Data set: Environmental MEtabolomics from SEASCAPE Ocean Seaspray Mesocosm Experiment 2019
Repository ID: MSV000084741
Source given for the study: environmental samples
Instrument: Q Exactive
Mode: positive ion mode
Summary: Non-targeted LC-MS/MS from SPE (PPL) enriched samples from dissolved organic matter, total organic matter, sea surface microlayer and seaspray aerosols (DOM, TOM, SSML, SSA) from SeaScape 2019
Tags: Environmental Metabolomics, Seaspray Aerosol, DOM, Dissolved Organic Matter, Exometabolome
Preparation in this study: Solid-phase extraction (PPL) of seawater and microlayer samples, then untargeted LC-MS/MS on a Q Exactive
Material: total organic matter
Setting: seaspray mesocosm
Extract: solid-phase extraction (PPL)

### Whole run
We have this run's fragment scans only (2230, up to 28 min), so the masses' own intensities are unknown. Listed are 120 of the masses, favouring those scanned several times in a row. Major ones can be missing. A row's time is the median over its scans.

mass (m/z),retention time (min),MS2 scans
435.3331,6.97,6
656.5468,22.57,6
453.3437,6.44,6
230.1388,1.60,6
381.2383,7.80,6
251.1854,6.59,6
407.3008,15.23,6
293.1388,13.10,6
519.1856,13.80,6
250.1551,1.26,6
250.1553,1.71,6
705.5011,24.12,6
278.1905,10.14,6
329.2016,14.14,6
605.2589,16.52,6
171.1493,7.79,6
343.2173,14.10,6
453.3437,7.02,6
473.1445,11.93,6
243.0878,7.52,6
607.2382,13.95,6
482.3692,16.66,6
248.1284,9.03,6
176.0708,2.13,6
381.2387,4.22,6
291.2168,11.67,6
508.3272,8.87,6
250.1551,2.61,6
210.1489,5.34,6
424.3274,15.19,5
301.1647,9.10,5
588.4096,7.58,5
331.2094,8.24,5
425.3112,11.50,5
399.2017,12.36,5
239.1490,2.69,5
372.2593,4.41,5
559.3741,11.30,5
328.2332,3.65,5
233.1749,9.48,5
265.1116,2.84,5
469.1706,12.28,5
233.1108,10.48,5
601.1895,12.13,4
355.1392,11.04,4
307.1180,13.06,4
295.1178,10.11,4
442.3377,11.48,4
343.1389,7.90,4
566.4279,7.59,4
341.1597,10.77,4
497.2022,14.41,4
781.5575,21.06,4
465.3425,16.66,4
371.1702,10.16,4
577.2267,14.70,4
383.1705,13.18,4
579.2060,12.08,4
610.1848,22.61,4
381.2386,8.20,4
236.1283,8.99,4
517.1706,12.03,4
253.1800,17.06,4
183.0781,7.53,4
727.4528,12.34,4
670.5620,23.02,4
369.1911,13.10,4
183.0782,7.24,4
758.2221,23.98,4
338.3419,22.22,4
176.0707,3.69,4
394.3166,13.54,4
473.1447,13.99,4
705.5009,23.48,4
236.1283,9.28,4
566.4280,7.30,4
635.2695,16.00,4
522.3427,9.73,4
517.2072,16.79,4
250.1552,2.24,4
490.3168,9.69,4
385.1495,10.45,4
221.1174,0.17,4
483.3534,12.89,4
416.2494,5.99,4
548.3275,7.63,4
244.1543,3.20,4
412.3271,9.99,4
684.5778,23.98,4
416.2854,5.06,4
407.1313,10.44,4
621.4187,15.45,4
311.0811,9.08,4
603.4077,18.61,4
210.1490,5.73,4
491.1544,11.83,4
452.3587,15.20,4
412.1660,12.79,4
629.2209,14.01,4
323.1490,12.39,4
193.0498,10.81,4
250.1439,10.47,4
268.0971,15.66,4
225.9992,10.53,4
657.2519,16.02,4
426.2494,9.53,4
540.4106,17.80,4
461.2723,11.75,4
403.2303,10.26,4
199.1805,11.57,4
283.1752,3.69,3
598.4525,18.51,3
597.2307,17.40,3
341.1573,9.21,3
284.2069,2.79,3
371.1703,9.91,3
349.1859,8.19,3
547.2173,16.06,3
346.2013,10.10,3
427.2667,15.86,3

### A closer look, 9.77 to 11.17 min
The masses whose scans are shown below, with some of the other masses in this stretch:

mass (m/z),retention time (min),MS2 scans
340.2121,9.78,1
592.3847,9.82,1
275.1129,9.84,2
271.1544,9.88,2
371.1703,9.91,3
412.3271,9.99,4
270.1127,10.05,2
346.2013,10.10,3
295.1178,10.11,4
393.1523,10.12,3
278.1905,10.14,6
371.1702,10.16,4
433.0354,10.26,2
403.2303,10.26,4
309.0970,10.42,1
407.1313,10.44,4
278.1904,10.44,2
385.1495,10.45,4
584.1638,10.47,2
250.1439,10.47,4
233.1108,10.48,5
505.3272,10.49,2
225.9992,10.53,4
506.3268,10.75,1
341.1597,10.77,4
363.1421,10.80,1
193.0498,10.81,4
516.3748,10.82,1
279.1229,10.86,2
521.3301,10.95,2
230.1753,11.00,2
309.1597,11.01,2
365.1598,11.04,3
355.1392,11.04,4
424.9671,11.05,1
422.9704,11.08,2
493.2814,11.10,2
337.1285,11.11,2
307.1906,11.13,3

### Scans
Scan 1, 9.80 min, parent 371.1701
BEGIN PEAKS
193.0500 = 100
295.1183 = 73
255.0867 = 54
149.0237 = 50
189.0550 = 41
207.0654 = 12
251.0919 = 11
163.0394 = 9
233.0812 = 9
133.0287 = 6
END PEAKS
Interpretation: Likely formula C18H26O8 ([M+H]+, ion C18H27O8+). Confidence 0.97. Class: Benzene and substituted derivatives.
Peak assignments:
  295.1183 C15H19O6+ (loss of C3H8O2)
  255.0867 C12H15O6+
  251.0919 C13H15O5+
  207.0654 C11H11O4+
  193.0500 C10H9O4+
  189.0550 C11H9O3+
  163.0394 C9H7O3+
  149.0237 C8H5O3+
  133.0287 C8H5O2+

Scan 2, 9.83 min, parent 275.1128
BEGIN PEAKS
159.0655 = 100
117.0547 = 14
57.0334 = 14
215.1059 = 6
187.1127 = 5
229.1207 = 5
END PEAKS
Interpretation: Tentative composition C12H19O7+. Confidence 0.57.
Candidates for C12H18O7 [M+H]+, with the chance of each:
  2,3-diacetyloxypropyl 4-oxopentanoate, CC(=O)CCC(=O)OCC(COC(C)=O)OC(C)=O (9%)
  CC(=O)CCC(=O)OC(COC(C)=O)COC(C)=O (in silico) (8%)
  not listed (83%)
Peak assignments:
  159.0655 C7H11O4+
  117.0547 C5H9O3+
  57.0334 C3H5O+

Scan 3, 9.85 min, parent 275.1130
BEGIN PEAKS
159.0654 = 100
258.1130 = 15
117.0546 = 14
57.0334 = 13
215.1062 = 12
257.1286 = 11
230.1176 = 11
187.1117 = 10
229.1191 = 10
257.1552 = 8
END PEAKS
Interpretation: Tentative composition C12H19O7+. Confidence 0.57.
Candidates for C12H18O7 [M+H]+, with the chance of each:
  2,3-diacetyloxypropyl 4-oxopentanoate, CC(=O)CCC(=O)OCC(COC(C)=O)OC(C)=O (9%)
  CC(=O)CCC(=O)OC(COC(C)=O)COC(C)=O (in silico) (8%)
  not listed (83%)
Peak assignments:
  159.0654 C7H11O4+
  117.0546 C5H9O3+
  57.0334 C3H5O+

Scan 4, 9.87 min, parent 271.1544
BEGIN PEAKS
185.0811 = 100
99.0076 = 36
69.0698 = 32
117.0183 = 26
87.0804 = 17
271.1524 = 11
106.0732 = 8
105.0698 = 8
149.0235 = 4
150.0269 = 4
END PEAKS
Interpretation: Tentative composition C14H23O5+. Confidence 0.57.
Peak assignments:
  271.1524 C14H23O5+ precursor
  185.0811 C9H13O4+ (loss of C5H10O)
  149.0235 C8H5O3+
  117.0183 C4H5O4+
  105.0698 C8H9+
  99.0076 C4H3O3+
  87.0804 C5H11O+
  69.0698 C5H9+

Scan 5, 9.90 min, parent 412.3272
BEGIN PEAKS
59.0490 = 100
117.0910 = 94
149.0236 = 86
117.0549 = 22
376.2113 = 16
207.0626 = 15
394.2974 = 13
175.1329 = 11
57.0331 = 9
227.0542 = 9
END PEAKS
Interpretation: Likely formula C20H42O7 ([M+NH4]+, ion C20H46NO7+). Confidence 0.80.
Peak assignments:
  175.1329 C9H19O3+
  117.0910 C6H13O2+
  117.0549 C5H9O3+
  59.0490 C3H7O+
  57.0331 C3H5O+

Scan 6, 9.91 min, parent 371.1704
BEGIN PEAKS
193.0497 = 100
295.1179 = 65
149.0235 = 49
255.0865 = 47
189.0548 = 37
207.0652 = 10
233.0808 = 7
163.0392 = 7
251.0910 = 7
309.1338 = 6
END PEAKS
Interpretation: Likely formula C18H26O8 ([M+H]+, ion C18H27O8+). Confidence 0.97.
Peak assignments:
  309.1338 C16H21O6+ (loss of C2H6O2)
  295.1179 C15H19O6+ (loss of C3H8O2)
  255.0865 C12H15O6+
  251.0910 C13H15O5+
  207.0652 C11H11O4+
  193.0497 C10H9O4+
  189.0548 C11H9O3+
  163.0392 C9H7O3+
  149.0235 C8H5O3+

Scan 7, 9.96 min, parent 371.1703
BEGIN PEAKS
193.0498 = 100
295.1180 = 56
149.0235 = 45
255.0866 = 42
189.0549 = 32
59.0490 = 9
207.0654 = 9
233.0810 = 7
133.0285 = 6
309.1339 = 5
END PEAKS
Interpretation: Likely formula C18H26O8 ([M+H]+, ion C18H27O8+). Confidence 0.97. Class: Benzene and substituted derivatives.
Peak assignments:
  309.1339 C16H21O6+ (loss of C2H6O2)
  295.1180 C15H19O6+ (loss of C3H8O2)
  255.0866 C12H15O6+
  207.0654 C11H11O4+
  193.0498 C10H9O4+
  189.0549 C11H9O3+
  149.0235 C8H5O3+
  133.0285 C8H5O2+
  59.0490 C3H7O+

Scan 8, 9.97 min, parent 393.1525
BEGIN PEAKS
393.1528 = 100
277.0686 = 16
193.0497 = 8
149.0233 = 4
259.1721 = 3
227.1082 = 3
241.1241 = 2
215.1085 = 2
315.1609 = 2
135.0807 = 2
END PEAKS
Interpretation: Likely formula C18H26O8 ([M+Na]+, ion C18H26NaO8+). This scan alone may not settle the call. Confidence 0.88.
Peak assignments:
  393.1528 C18H26NaO8+ precursor
  277.0686 C12H14NaO6+
  193.0497 C10H9O4+
  149.0233 C8H5O3+
  135.0807 C9H11O+

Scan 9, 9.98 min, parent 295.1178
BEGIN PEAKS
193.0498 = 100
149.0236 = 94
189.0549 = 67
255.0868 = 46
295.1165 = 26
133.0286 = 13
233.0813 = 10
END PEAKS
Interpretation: Ion formula C15H19O6+; adduct and structure open. Confidence 0.99. Class: Benzene and substituted derivatives.
Peak assignments:
  295.1165 C15H19O6+ precursor
  255.0868 C12H15O6+ (loss of C3H4)
  233.0813 C13H13O4+ (loss of C2H6O2)
  193.0498 C10H9O4+
  189.0549 C11H9O3+
  149.0236 C8H5O3+
  133.0286 C8H5O2+

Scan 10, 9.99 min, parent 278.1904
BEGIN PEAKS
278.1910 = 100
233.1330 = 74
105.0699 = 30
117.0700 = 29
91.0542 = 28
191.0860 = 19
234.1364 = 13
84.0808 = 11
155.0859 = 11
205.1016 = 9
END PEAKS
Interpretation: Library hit: Amitriptyline; C20H23N; [M+H]+; C1Cc2ccccc2C(=CCCN(C)C)c2ccccc21.
Peak assignments:
  278.1910 C20H24N+ precursor
  233.1330 C18H17+ (loss of C2H7N)
  205.1016 C16H13+ (loss of C4H11N)
  191.0860 C15H11+ (loss of C5H13N)
  155.0859 C12H11+
  117.0700 C9H9+
  105.0699 C8H9+
  91.0542 C7H7+ benzyl/tropylium
  84.0808 C5H10N+

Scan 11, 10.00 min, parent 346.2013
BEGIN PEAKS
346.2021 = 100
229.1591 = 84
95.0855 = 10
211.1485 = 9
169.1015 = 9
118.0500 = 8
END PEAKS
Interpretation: Ion formula C20H28NO4+; adduct and structure open. Confidence 1.00.
Peak assignments:
  346.2021 C20H28NO4+ precursor
  229.1591 C16H21O+
  211.1485 C16H19+
  169.1015 C13H13+
  118.0500 C4H8NO3+
  95.0855 C7H11+

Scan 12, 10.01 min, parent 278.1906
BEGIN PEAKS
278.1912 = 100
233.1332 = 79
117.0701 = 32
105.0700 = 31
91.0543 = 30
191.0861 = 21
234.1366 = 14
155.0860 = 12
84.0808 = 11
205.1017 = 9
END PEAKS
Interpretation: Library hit: Amitriptyline; C20H23N; [M+H]+; CN(C)CCC=C1c2ccccc2CCc2ccccc21.
Peak assignments:
  278.1912 C20H24N+ precursor
  233.1332 C18H17+ (loss of C2H7N)
  205.1017 C16H13+ (loss of C4H11N)
  191.0861 C15H11+ (loss of C5H13N)
  155.0860 C12H11+
  117.0701 C9H9+
  105.0700 C8H9+
  91.0543 C7H7+ benzyl/tropylium
  84.0808 C5H10N+

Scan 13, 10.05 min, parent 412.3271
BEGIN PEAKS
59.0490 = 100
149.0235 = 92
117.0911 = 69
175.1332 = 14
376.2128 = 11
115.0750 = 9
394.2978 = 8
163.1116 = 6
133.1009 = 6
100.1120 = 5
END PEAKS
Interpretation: Likely formula C20H42O7 ([M+NH4]+, ion C20H46NO7+). Confidence 0.81. Class: Organooxygen compounds.
Peak assignments:
  175.1332 C9H19O3+
  163.1116 C11H15O+
  133.1009 C10H13+
  117.0911 C6H13O2+
  115.0750 C6H11O2+
  59.0490 C3H7O+

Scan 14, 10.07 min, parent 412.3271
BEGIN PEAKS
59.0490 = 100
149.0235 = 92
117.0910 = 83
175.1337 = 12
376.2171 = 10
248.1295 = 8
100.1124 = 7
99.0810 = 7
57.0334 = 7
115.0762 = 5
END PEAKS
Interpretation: Likely formula C20H42O7 ([M+NH4]+, ion C20H46NO7+). Confidence 0.82. Class: Organooxygen compounds.
Peak assignments:
  175.1337 C9H19O3+
  117.0910 C6H13O2+
  115.0762 C6H11O2+
  99.0810 C6H11O+
  59.0490 C3H7O+
  57.0334 C3H5O+

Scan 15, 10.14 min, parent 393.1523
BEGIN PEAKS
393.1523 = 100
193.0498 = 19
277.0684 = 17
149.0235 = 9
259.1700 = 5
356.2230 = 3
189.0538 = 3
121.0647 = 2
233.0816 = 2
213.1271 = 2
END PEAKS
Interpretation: Likely formula C18H26O8 ([M+Na]+, ion C18H26NaO8+). Confidence 0.91. Class: Benzene and substituted derivatives. This scan alone may not settle the call.
Peak assignments:
  393.1523 C18H26NaO8+ precursor
  277.0684 C12H14NaO6+
  233.0816 C13H13O4+
  213.1271 C15H17O+
  193.0498 C10H9O4+
  189.0538 C11H9O3+
  149.0235 C8H5O3+
  121.0647 C8H9O+

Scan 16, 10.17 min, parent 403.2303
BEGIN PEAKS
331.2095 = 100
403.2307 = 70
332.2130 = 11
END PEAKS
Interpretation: Likely formula C18H36O8 ([M+Na]+, ion C18H36NaO8+). Confidence 0.85.
Peak assignments:
  403.2307 C18H36NaO8+ precursor
  331.2095 C15H32NaO6+ (loss of C3H4O2)

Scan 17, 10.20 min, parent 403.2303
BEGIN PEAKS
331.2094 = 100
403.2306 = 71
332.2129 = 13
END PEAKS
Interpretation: Likely formula C18H36O8 ([M+Na]+, ion C18H36NaO8+). Confidence 0.85.
Peak assignments:
  403.2306 C18H36NaO8+ precursor
  331.2094 C15H32NaO6+ (loss of C3H4O2)

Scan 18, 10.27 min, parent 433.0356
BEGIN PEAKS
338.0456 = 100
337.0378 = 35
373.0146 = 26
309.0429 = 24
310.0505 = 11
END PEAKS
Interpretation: Likely formula C20H14Cl2N2O5 ([M+H]+, ion C20H15Cl2N2O5+). Confidence 0.77.
Peak assignments:
  373.0146 C18H11Cl2N2O3+ (loss of C2H4O2)
  338.0456 C18H11ClN2O3+•
  337.0378 C18H10ClN2O3+ (loss of C2H5ClO2)
  310.0505 C17H11ClN2O2+•
  309.0429 C17H10ClN2O2+

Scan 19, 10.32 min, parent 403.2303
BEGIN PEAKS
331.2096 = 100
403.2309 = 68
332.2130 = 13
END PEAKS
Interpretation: Likely formula C18H36O8 ([M+Na]+, ion C18H36NaO8+). Confidence 0.85.
Peak assignments:
  403.2309 C18H36NaO8+ precursor
  331.2096 C15H32NaO6+ (loss of C3H4O2)

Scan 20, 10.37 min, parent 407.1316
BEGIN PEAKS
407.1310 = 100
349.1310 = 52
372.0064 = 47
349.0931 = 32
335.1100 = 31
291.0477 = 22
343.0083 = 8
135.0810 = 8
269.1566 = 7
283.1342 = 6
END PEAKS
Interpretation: Tentative composition C18H24NaO9+. This scan alone may not settle the call.

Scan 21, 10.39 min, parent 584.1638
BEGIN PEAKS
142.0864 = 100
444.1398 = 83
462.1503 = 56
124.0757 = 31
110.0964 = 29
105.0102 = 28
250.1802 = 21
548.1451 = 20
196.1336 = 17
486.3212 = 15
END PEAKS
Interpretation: Small ions: 142.0864 C7H12NO2+, 124.0757 C7H10NO+, 110.0964 C7H12N+.

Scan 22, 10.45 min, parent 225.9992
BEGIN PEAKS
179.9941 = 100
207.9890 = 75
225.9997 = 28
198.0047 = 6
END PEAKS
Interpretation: Likely 2-(1,3-benzothiazol-2-ylsulfanyl)acetic acid, O=C(O)CSc1nc2ccccc2s1 (C9H7NO2S2, [M+H]+). Confidence 0.79. Class: Benzothiazoles.
Candidates for C9H7NO2S2 [M+H]+, with the chance of each:
  2-(1,3-benzothiazol-2-ylsulfanyl)acetic acid, O=C(O)CSc1nc2ccccc2s1 (79%)
  not listed (21%)
Peak assignments:
  225.9997 C9H8NO2S2+ precursor
  207.9890 C9H6NOS2+ (loss of H2O)
  198.0047 C8H8NOS2+ (loss of CO)
  179.9941 C8H6NS2+ (loss of CH2O2)

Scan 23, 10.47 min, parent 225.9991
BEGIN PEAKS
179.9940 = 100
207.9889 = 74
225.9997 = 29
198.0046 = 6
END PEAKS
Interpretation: Likely 2-(1,3-benzothiazol-2-ylsulfanyl)acetic acid, O=C(O)CSc1nc2ccccc2s1 (C9H7NO2S2, [M+H]+). Confidence 0.79.
Candidates for C9H7NO2S2 [M+H]+, with the chance of each:
  2-(1,3-benzothiazol-2-ylsulfanyl)acetic acid, O=C(O)CSc1nc2ccccc2s1 (79%)
  not listed (21%)
Peak assignments:
  225.9997 C9H8NO2S2+ precursor
  207.9889 C9H6NOS2+ (loss of H2O)
  198.0046 C8H8NOS2+ (loss of CO)
  179.9940 C8H6NS2+ (loss of CH2O2)

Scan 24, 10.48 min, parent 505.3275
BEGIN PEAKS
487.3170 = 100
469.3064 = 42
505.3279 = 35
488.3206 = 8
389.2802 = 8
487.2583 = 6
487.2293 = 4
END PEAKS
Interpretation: Likely formula C28H44N2O6 ([M+H]+, ion C28H45N2O6+). Confidence 0.91.
Peak assignments:
  505.3279 C28H45N2O6+ precursor
  487.3170 C28H43N2O5+ (loss of H2O)
  469.3064 C28H41N2O4+ (loss of 2 H2O)
  389.2802 C23H37N2O3+

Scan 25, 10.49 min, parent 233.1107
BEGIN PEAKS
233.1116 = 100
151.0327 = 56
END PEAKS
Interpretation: Likely formula C13H16N2S ([M+H]+, ion C13H17N2S+). Confidence 0.96.
Candidates for C13H16N2S [M+H]+, with the chance of each:
  N-Cyclohexyl-1,3-benzothiazol-2-amine, c1ccc2sc(NC3CCCCC3)nc2c1 (33%)
  not listed (67%)
Peak assignments:
  233.1116 C13H17N2S+ precursor
  151.0327 C7H7N2S+ (loss of C6H10)

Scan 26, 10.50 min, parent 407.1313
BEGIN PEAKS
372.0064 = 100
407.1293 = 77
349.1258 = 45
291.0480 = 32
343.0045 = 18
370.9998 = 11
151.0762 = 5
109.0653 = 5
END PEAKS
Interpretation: Tentative composition C18H24NaO9+. This scan alone may not settle the call.

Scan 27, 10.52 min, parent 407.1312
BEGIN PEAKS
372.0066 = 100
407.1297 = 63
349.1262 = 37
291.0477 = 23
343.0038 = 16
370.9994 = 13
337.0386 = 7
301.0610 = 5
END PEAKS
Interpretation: Tentative composition C18H24NaO9+. This scan alone may not settle the call. Much of the strong signal is not assigned to this ion.

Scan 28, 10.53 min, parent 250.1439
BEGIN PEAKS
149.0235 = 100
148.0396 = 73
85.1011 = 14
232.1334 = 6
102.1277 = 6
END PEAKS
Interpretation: Ion formula C14H20NO3+; adduct and structure open. Confidence 1.00. Class: Benzene and substituted derivatives.
Peak assignments:
  232.1334 C14H18NO2+ (loss of H2O)
  149.0235 C8H5O3+
  148.0396 C8H6NO2+
  102.1277 C6H16N+
  85.1011 C6H13+

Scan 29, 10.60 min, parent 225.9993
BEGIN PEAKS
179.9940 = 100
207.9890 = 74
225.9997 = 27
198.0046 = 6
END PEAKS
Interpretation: Likely 2-(1,3-benzothiazol-2-ylsulfanyl)acetic acid, O=C(O)CSc1nc2ccccc2s1 (C9H7NO2S2, [M+H]+). Confidence 0.79.
Candidates for C9H7NO2S2 [M+H]+, with the chance of each:
  2-(1,3-benzothiazol-2-ylsulfanyl)acetic acid, O=C(O)CSc1nc2ccccc2s1 (79%)
  not listed (21%)
Peak assignments:
  225.9997 C9H8NO2S2+ precursor
  207.9890 C9H6NOS2+ (loss of H2O)
  198.0046 C8H8NOS2+ (loss of CO)
  179.9940 C8H6NS2+ (loss of CH2O2)

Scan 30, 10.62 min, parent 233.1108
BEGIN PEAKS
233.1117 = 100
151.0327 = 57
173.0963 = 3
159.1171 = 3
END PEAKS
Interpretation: Tentatively N-Cyclohexyl-1,3-benzothiazol-2-amine, c1ccc2sc(NC3CCCCC3)nc2c1 or a related isomer (C13H16N2S, [M+H]+). This scan alone may not settle the call. Confidence 0.54.
Candidates for C13H16N2S [M+H]+, with the chance of each:
  N-Cyclohexyl-1,3-benzothiazol-2-amine, c1ccc2sc(NC3CCCCC3)nc2c1 (31%)
  3-cyclohexyl-1H-benzimidazole-2-thione, S=c1[nH]c2ccccc2n1C1CCCCC1 (3%)
  not listed (66%)
Peak assignments:
  233.1117 C13H17N2S+ precursor
  159.1171 C12H15+ (loss of CH2N2S)
  151.0327 C7H7N2S+ (loss of C6H10)

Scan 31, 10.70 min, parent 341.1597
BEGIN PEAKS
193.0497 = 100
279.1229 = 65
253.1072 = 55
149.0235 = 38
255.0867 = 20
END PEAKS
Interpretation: Likely formula C17H24O7 ([M+H]+, ion C17H25O7+). Confidence 0.96.
Peak assignments:
  279.1229 C15H19O5+ (loss of C2H6O2)
  255.0867 C12H15O6+ (loss of C5H10O)
  253.1072 C13H17O5+ (loss of C4H8O2)
  193.0497 C10H9O4+
  149.0235 C8H5O3+

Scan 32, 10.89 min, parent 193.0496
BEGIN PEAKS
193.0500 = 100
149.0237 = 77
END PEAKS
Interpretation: Ion formula C10H9O4+; adduct and structure open. Confidence 0.98.
Peak assignments:
  193.0500 C10H9O4+ precursor
  149.0237 C8H5O3+ (loss of C2H4O)

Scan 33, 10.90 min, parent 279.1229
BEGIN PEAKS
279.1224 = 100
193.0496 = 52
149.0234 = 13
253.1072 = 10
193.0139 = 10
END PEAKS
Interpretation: Ion formula C15H19O5+; adduct and structure open. Confidence 0.99.
Candidates for C15H20O6 [M+H-H2O]+, with the chance of each:
  CC(C)(CO)COC(=O)c1ccc(C(=O)OCCO)cc1 (16%)
  not listed (84%)
Peak assignments:
  279.1224 C15H19O5+ precursor
  253.1072 C13H17O5+ (loss of C2H2)
  193.0496 C10H9O4+ (loss of C5H10O)
  193.0139 C9H5O5+ (loss of C6H14)
  149.0234 C8H5O3+

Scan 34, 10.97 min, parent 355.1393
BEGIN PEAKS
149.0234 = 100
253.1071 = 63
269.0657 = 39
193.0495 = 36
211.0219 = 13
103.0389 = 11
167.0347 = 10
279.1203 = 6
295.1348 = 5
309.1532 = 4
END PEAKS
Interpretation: Likely formula C17H22O8 ([M+H]+, ion C17H23O8+). Confidence 0.86.
Peak assignments:
  269.0657 C12H13O7+ (loss of C5H10O)
  253.1071 C13H17O5+
  193.0495 C10H9O4+
  167.0347 C8H7O4+
  149.0234 C8H5O3+
  103.0389 C4H7O3+

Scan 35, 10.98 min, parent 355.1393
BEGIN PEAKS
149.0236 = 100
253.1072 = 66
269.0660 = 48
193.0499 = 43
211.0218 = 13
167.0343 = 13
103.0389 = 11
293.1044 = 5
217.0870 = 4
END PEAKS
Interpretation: Likely formula C17H22O8 ([M+H]+, ion C17H23O8+). Confidence 0.87. Class: Benzene and substituted derivatives.
Peak assignments:
  269.0660 C12H13O7+ (loss of C5H10O)
  253.1072 C13H17O5+
  193.0499 C10H9O4+
  167.0343 C8H7O4+
  149.0236 C8H5O3+
  103.0389 C4H7O3+

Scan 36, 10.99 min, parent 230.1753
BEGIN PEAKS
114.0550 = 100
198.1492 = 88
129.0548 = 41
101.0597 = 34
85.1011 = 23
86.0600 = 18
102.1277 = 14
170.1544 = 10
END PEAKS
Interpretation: Likely formula C12H23NO3 ([M+H]+, ion C12H24NO3+). Confidence 0.99. Class: Fatty Acyls.
Peak assignments:
  198.1492 C11H20NO2+ (loss of CH4O)
  170.1544 C10H20NO+ (loss of C2H4O2)
  129.0548 C6H9O3+
  114.0550 C5H8NO2+
  102.1277 C6H16N+
  101.0597 C5H9O2+
  86.0600 C4H8NO+
  85.1011 C6H13+

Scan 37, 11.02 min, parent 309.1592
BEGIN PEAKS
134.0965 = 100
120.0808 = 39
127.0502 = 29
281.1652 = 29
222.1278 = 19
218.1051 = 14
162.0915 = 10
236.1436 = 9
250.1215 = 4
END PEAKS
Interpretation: Likely formula C19H20N2O2 ([M+H]+, ion C19H21N2O2+). Confidence 0.98. Class: Carboxylic acids and derivatives.
Candidates for C19H20N2O2 [M+H]+, with the chance of each:
  3,6-dibenzyl-1-methylpiperazine-2,5-dione, CN1C(=O)C(Cc2ccccc2)NC(=O)C1Cc1ccccc1 (in silico) (16%)
  CN1C(=O)C2CC3C=CC=CC3N2C(=O)C1Cc1ccccc1 (in silico) (3%)
  not listed (81%)
Peak assignments:
  281.1652 C18H21N2O+ (loss of CO)
  236.1436 C17H18N+ (loss of C2H3NO2)
  222.1278 C16H16N+ (loss of C3H5NO2)
  218.1051 C12H14N2O2+•
  162.0915 C10H12NO+
  134.0965 C9H12N+
  127.0502 C5H7N2O2+
  120.0808 C8H10N+

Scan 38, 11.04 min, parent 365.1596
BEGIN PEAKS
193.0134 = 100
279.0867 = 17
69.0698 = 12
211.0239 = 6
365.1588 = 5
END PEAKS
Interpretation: Tentative composition C19H25O7+. Confidence 0.83.
Peak assignments:
  365.1588 C19H25O7+ precursor
  279.0867 C14H15O6+ (loss of C5H10O)
  211.0239 C9H7O6+
  193.0134 C9H5O5+
  69.0698 C5H9+

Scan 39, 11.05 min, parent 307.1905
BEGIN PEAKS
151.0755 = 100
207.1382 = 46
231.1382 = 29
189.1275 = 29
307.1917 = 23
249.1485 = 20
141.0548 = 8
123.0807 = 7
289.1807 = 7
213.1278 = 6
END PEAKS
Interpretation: Ion formula C18H27O4+; adduct and structure open. Confidence 0.98.
Peak assignments:
  307.1917 C18H27O4+ precursor
  289.1807 C18H25O3+ (loss of H2O)
  249.1485 C15H21O3+ (loss of C3H6O)
  231.1382 C15H19O2+ (loss of C3H8O2)
  213.1278 C15H17O+
  207.1382 C13H19O2+
  189.1275 C13H17O+
  151.0755 C9H11O2+
  141.0548 C7H9O3+
  123.0807 C8H11O+

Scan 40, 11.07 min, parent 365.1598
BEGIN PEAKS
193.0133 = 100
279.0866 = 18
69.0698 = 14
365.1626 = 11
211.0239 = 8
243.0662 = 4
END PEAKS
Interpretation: Tentative composition C19H25O7+. Confidence 0.83.
Peak assignments:
  365.1626 C19H25O7+ precursor
  279.0866 C14H15O6+ (loss of C5H10O)
  211.0239 C9H7O6+
  193.0133 C9H5O5+
  69.0698 C5H9+

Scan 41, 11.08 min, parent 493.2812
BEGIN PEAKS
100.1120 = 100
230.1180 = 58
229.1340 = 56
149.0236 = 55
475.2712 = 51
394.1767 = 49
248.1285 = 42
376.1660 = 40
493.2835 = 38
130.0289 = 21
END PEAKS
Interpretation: Ion formula C28H37N4O4+; adduct and structure open. Confidence 0.96. Class: Benzene and substituted derivatives.
Peak assignments:
  493.2835 C28H37N4O4+ precursor
  475.2712 C28H35N4O3+ (loss of H2O)
  394.1767 C22H24N3O4+ (loss of C6H13N)
  376.1660 C22H22N3O3+
  248.1285 C14H18NO3+
  230.1180 C14H16NO2+
  229.1340 C14H17N2O+
  149.0236 C8H5O3+
  100.1120 C6H14N+

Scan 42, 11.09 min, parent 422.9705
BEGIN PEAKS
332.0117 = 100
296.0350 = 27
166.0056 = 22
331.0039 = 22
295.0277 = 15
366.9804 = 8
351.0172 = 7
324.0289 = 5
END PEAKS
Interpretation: Formula candidates: C15H13Cl2O8S+ 0.12.

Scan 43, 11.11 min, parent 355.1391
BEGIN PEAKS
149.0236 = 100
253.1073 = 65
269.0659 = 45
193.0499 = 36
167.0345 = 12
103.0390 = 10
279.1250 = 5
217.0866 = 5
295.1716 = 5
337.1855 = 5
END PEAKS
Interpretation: Likely formula C17H22O8 ([M+H]+, ion C17H23O8+). Confidence 0.87. Class: Benzene and substituted derivatives.
Peak assignments:
  269.0659 C12H13O7+ (loss of C5H10O)
  253.1073 C13H17O5+
  217.0866 C13H13O3+
  193.0499 C10H9O4+
  167.0345 C8H7O4+
  149.0236 C8H5O3+
  103.0390 C4H7O3+

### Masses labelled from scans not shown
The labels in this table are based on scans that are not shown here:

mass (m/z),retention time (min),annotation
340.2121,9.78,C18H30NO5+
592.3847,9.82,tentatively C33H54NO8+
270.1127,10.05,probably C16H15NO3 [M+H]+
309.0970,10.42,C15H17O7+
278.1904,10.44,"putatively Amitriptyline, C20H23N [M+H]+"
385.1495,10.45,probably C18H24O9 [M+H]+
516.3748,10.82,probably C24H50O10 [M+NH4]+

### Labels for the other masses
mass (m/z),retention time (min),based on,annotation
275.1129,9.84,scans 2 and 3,tentatively C12H19O7+
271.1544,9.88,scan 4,tentatively C14H23O5+
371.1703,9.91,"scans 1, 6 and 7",probably C18H26O8 [M+H]+
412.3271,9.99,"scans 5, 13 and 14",probably C20H42O7 [M+NH4]+
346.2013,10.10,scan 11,C20H28NO4+
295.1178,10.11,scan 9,C15H19O6+
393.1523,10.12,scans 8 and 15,probably C18H26O8 [M+Na]+
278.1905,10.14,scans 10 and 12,"putatively Amitriptyline, C20H23N [M+H]+"
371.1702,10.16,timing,probably [M+H]+ of the molecule that gives 393.1523 (C18H26O8)
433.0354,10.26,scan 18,probably C20H14Cl2N2O5 [M+H]+
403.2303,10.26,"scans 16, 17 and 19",probably C18H36O8 [M+Na]+
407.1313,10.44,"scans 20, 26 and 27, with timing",probably [M+Na]+ of the molecule that gives 385.1495 (C18H24O9)
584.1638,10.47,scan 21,not assigned
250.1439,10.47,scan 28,C14H20NO3+
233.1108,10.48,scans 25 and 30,"tentatively N-Cyclohexyl-1,3-benzothiazol-2-amine or an isomer, C13H16N2S [M+H]+, usually a lab contaminant"
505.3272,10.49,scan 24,probably C28H44N2O6 [M+H]+
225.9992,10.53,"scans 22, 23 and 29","likely 2-(1,3-benzothiazol-2-ylsulfanyl)acetic acid, C9H7NO2S2 [M+H]+, usually a lab contaminant"
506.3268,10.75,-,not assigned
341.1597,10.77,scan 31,probably C17H24O7 [M+H]+
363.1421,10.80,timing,probably [M+Na]+ of the molecule that gives 341.1597 (C17H24O7)
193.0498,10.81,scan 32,C10H9O4+
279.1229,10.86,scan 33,C15H19O5+
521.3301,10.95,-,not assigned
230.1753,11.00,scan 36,probably C12H23NO3 [M+H]+
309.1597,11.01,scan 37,probably C19H20N2O2 [M+H]+
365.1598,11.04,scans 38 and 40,tentatively C19H25O7+
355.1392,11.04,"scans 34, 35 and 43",probably C17H22O8 [M+H]+
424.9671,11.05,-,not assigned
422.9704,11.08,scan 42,not assigned
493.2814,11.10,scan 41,C28H37N4O4+
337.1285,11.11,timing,probably [M+H-H2O]+ of the molecule that gives 355.1392 (C17H22O8)
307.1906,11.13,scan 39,C18H27O4+

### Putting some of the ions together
- At 10.12 min, 2 masses probably come from one molecule, C18H26O8: 393.1523 [M+Na]+ and 371.1702 [M+H]+.
- At 10.45 min, 2 masses probably come from one molecule, C18H24O9: 385.1495 [M+H]+ and 407.1313 [M+Na]+.
- At 10.77 min, 2 masses probably come from one molecule, C17H24O7: 341.1597 [M+H]+ and 363.1421 [M+Na]+.
- At 11.04 min, 2 masses probably come from one molecule, C17H22O8: 355.1392 [M+H]+ and 337.1285 [M+H-H2O]+.